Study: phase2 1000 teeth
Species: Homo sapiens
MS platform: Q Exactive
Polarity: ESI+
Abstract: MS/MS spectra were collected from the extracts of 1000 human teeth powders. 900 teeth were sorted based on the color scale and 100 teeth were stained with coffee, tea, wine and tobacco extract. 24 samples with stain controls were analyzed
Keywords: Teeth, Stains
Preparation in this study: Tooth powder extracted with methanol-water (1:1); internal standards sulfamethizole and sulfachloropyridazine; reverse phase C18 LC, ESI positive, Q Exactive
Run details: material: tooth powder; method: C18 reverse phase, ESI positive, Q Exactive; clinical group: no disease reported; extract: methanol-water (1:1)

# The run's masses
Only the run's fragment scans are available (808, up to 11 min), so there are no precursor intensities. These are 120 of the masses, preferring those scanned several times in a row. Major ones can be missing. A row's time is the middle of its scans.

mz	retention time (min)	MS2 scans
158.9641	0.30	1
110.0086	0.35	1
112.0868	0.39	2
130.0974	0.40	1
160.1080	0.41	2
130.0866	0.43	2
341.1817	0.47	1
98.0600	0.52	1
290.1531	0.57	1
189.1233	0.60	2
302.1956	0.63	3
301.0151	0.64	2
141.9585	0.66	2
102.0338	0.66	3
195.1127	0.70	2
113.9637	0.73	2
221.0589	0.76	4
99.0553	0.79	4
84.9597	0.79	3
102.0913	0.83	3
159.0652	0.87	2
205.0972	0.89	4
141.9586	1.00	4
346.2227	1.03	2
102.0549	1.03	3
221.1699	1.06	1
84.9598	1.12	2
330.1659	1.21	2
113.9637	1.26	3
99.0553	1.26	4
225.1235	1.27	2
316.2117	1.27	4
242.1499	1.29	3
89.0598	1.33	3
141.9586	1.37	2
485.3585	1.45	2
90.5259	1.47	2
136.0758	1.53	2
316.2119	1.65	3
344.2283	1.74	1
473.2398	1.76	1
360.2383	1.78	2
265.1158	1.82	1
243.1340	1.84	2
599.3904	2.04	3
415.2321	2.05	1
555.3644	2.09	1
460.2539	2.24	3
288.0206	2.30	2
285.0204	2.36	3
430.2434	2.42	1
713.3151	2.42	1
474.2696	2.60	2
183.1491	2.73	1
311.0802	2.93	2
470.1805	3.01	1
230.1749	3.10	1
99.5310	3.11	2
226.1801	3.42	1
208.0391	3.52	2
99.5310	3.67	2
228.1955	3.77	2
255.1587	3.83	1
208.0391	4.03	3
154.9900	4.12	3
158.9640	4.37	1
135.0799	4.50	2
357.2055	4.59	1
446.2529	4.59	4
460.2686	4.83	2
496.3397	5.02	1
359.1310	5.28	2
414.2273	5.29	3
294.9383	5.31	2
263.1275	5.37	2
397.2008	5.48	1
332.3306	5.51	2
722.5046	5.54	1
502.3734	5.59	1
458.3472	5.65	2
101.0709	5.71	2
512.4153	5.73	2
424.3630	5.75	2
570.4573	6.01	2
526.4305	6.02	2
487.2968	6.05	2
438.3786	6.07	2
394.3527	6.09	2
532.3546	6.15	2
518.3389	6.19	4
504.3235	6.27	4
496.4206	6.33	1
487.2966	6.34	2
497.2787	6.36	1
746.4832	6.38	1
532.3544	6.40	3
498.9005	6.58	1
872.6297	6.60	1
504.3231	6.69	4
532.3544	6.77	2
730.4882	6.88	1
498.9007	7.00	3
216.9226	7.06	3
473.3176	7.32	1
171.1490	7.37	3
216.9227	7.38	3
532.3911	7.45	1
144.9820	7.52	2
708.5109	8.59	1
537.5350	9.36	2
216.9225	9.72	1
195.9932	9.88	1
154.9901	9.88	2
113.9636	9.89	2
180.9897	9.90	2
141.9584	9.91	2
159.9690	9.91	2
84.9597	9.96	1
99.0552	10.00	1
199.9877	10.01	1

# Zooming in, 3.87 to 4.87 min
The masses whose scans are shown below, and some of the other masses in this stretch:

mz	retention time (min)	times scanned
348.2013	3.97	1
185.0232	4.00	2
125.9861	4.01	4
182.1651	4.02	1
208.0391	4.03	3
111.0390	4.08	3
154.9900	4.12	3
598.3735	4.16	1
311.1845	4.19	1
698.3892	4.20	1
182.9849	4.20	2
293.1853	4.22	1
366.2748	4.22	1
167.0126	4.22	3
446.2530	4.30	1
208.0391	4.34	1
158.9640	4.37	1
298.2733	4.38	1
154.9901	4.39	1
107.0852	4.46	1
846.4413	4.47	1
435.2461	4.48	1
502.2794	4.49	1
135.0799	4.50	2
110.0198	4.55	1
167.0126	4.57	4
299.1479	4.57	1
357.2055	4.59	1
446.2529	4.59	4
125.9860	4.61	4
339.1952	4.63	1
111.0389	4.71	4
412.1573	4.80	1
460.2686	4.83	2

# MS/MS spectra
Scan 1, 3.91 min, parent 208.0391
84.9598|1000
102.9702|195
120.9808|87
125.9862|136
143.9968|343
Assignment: Reads as calcium adduct ion (CaC7H10N3O2+).

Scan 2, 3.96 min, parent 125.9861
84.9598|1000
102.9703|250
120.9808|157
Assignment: Reads as calcium adduct ion (CaC3H4NO2+).

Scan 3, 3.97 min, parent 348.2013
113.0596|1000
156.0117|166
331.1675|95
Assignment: Tentatively Tetraethylene glycol dimethacrylate, C=C(C)C(=O)OCCOCCOCCOCCOC(=O)C(=C)C (C16H26O7, [M+NH4]+). Likely class: Carboxylic acids and derivatives.
Peaks:
- 113.0596 = C6H9O2+
Candidates for C16H26O7 [M+NH4]+, with the chance of each:
- Tetraethylene glycol dimethacrylate, C=C(C)C(=O)OCCOCCOCCOCCOC(=O)C(=C)C: 51%
- not listed: 49%

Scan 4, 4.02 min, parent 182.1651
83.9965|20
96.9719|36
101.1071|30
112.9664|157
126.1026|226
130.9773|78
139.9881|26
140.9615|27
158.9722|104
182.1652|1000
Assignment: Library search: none. Formula: undetermined. Neutral losses: C4H8 to 126.1026. Low-mass fragments fit 126.1026 C6H12N3+, 101.1071 C5H13N2+.

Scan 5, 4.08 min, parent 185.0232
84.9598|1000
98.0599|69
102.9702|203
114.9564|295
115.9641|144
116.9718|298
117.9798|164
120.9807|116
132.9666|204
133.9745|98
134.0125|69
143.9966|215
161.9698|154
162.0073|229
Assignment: Reads as inorganic or metal-containing ion.

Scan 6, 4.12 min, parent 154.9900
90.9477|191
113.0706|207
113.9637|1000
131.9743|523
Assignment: Reads as inorganic or metal-containing ion.

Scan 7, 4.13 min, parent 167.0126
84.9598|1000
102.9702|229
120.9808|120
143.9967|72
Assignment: Reads as inorganic or metal-containing ion.

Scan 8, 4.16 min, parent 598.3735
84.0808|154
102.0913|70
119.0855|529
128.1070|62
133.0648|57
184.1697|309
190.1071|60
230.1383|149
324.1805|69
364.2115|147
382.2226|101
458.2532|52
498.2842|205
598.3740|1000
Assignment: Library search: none. Tentative formulas, best first: C35H52NO7+ 0.78. If C35H52NO7+: assigned product ions: 498.2842 C29H40NO6+, 458.2532 C26H36NO6+, 382.2226 C20H32NO6+, 364.2115 C20H30NO5+, 324.1805 C17H26NO5+, 230.1383 C11H20NO4+, 190.1071 C8H16NO4+, 184.1697 C11H22NO+, 133.0648 C9H9O+, 119.0855 C9H11+.

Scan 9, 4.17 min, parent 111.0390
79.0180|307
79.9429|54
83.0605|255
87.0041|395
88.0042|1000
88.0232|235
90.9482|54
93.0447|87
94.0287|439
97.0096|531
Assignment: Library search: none. Formula: undetermined.

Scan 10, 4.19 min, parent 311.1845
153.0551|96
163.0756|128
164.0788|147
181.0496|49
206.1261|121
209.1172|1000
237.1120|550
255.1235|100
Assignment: Ion C17H27O5+, likely [M+H]+ of C17H26O5; structure open.
Peaks:
- 153.0551 = C8H9O3+ (C9H18O2 lost)
- 163.0756 = C10H11O2+ (C7H16O3 lost)
- 181.0496 = C9H9O4+ (C8H18O lost)
- 209.1172 = C12H17O3+ (C5H10O2 lost)
- 237.1120 = C13H17O4+ (C4H10O lost)
- 255.1235 = C13H19O5+ (C4H8 lost)

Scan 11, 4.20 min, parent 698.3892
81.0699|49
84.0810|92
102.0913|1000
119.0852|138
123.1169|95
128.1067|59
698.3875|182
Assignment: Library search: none. Tentative formulas, best first: C39H56NO10+ 0.55. If C39H56NO10+: assigned ions: 128.1067 C7H14NO+, 123.1169 C9H15+, 119.0852 C9H11+, 102.0913 C5H12NO+, 84.0810 C5H10N+, 81.0699 C6H9+.

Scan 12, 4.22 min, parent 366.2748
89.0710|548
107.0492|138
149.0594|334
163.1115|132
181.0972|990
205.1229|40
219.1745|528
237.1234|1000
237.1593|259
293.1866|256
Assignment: [M+NH4]+ of C20H32N2O3, probably CCC(=O)NNC(=O)CCc1cc(C(C)(C)C)c(O)c(C(C)(C)C)c1.
Peaks:
- 89.0710 = C3H9N2O+
- 107.0492 = C7H7O+ hydroxybenzyl
- 149.0594 = C9H9O2+
- 163.1115 = C11H15O+
- 181.0972 = C9H13N2O2+ (C11H23NO lost)
- 205.1229 = C13H17O2+ (C7H19N3O lost)
- 219.1745 = C15H23O+ from *Cc1cc(C(C)(C)C)c(O)c(C(C)(C)C)c1
- 237.1234 = C12H17N2O3+ (C8H19N lost)
- 237.1593 = C13H21N2O2+ (C7H15NO lost)
- 293.1866 = C16H25N2O3+ from *c1cc(CCC(=O)NNC(=O)CC)cc(C(C)(C)C)c1O
Candidates for C20H32N2O3 [M+NH4]+, with the chance of each:
- CCC(=O)NNC(=O)CCc1cc(C(C)(C)C)c(O)c(C(C)(C)C)c1: 75%
- not listed: 25%

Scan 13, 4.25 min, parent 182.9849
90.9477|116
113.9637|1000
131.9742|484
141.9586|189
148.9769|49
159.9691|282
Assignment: Reads as inorganic or metal-containing ion.

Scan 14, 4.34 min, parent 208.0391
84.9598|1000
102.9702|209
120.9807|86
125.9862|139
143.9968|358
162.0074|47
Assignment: Reads as calcium adduct ion (CaC7H10N3O2+).

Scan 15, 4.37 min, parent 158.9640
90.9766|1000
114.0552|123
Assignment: Reads as salt cluster ion.

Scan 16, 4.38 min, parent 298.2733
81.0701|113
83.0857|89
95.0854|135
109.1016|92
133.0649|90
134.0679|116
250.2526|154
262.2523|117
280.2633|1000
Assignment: A weak lead: SPB 18:2;O2, C18H35NO2, [M+H]+.
Peaks:
- 81.0701 = C6H9+
- 83.0857 = C6H11+
- 95.0854 = C7H11+
- 109.1016 = C8H13+ (C10H23NO2 lost)
- 250.2526 = C17H32N+ (CH4O2 lost)
- 262.2523 = C18H32N+ (2 H2O lost)
- 280.2633 = C18H34NO+ (H2O lost)

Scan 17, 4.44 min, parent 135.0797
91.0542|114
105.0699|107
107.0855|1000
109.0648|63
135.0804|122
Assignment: Ion C9H11O+, likely [M+H]+ of C9H10O; structure open. Likely class: Benzene and substituted derivatives.
Peaks:
- 91.0542 = C7H7+ (C2H4O lost)
- 105.0699 = C8H9+ (CH2O lost)
- 107.0855 = C8H11+ (CO lost)
- 109.0648 = C7H9O+ (C2H2 lost)
- 135.0804 = precursor
Candidates for C9H10O [M+H]+, with the chance of each:
- 3,4-Dimethylbenzaldehyde, Cc1ccc(C=O)cc1C: 15%
- 2,4-Dimethylbenzaldehyde, Cc1ccc(C=O)c(C)c1: 7%
- 3,5-Dimethylbenzaldehyde, Cc1cc(C)cc(C=O)c1: 4%
- not listed: 74%

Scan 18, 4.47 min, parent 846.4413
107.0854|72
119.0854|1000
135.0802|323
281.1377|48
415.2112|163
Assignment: [2M+NH4]+ of C24H30O6; a weak lead is Dimethyldibenzylidene sorbitol, Cc1ccc(C2OC3COC(c4ccc(C)c(C)c4)OC3C(C(O)CO)O2)cc1C or something close to it. Another ion of the same compound would help confirm this.
Peaks:
- 107.0854 = C8H11+
- 119.0854 = C9H11+
- 135.0802 = C9H11O+
- 281.1377 = C15H21O5+
- 415.2112 = C24H31O6+

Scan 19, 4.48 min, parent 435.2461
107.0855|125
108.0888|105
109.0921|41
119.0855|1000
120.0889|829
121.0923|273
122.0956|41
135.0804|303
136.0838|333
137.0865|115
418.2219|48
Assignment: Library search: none. Tentative formulas, best first: C21H36N2NaO6+ 0.14. Low-mass fragments fit 135.0804 C9H11O+, 119.0855 C9H11+, 107.0855 C8H11+.

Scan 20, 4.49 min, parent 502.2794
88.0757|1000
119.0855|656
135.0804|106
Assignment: Ion formula C28H40NO7+; adduct and structure open. Likely class: Benzene and substituted derivatives. A better scan would help confirm this.
Peaks:
- 119.0855 = C9H11+
- 135.0804 = C9H11O+

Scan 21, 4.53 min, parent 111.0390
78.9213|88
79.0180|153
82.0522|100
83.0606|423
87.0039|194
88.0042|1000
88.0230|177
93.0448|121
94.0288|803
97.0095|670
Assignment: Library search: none. Formula: undetermined.

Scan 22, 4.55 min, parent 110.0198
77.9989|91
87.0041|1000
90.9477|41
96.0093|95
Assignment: Reads as inorganic or metal-containing ion.

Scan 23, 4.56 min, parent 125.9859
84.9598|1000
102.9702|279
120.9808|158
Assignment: Reads as calcium adduct ion (CaC3H4NO2+).

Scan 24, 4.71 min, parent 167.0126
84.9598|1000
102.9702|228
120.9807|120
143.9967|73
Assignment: Reads as inorganic or metal-containing ion.

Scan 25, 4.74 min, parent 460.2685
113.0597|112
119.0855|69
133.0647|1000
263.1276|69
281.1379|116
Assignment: Ion formula probably C26H38NO6+.
Peaks:
- 113.0597 = C6H9O2+
- 119.0855 = C9H11+
- 133.0647 = C9H9O+
- 263.1276 = C15H19O4+ (C11H19NO2 lost)
- 281.1379 = C15H21O5+ (C11H17NO lost)

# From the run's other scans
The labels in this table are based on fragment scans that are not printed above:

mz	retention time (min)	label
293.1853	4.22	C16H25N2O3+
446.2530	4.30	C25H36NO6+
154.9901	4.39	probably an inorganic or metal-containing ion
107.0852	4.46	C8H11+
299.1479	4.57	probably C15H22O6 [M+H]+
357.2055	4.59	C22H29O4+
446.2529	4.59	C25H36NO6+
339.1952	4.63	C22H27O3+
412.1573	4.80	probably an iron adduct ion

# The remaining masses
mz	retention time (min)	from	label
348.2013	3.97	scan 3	tentatively Tetraethylene glycol dimethacrylate, C16H26O7 [M+NH4]+, usually a lab contaminant
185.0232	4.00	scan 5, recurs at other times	probably an inorganic or metal-containing ion (perhaps background, or a peak's tail)
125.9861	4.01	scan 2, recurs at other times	probably a calcium adduct ion (perhaps background, or a peak's tail)
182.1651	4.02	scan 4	unlabelled
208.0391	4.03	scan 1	probably a calcium adduct ion
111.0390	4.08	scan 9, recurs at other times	unlabelled (perhaps background, or a peak's tail)
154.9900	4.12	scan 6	probably an inorganic or metal-containing ion
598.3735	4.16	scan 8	unlabelled
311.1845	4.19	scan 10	probably C17H26O5 [M+H]+
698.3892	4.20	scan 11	unlabelled
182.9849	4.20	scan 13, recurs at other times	probably an inorganic or metal-containing ion (perhaps background, or a peak's tail)
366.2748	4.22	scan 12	likely CCC(=O)NNC(=O)CCc1cc(C(C)(C)C)c(O)c(C(C)(C)C)c1, C20H32N2O3 [M+NH4]+
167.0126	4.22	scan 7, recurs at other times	probably an inorganic or metal-containing ion (perhaps background, or a peak's tail)
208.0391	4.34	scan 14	probably a calcium adduct ion
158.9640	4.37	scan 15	probably a salt cluster ion
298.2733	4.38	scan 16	tentatively SPB 18:2;O2, C18H35NO2 [M+H]+
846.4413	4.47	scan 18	tentatively Dimethyldibenzylidene sorbitol or an isomer, C24H30O6 [2M+NH4]+
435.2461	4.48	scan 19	unlabelled
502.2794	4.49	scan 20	probably C28H40NO7+
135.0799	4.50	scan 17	probably C9H10O [M+H]+
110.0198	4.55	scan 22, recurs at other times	probably an inorganic or metal-containing ion (perhaps background, or a peak's tail)
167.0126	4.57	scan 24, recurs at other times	probably an inorganic or metal-containing ion (perhaps background, or a peak's tail)
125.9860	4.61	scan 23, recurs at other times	probably a calcium adduct ion (perhaps background, or a peak's tail)
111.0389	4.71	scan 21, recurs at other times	unlabelled (perhaps background, or a peak's tail)
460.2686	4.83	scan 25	tentatively C26H38NO6+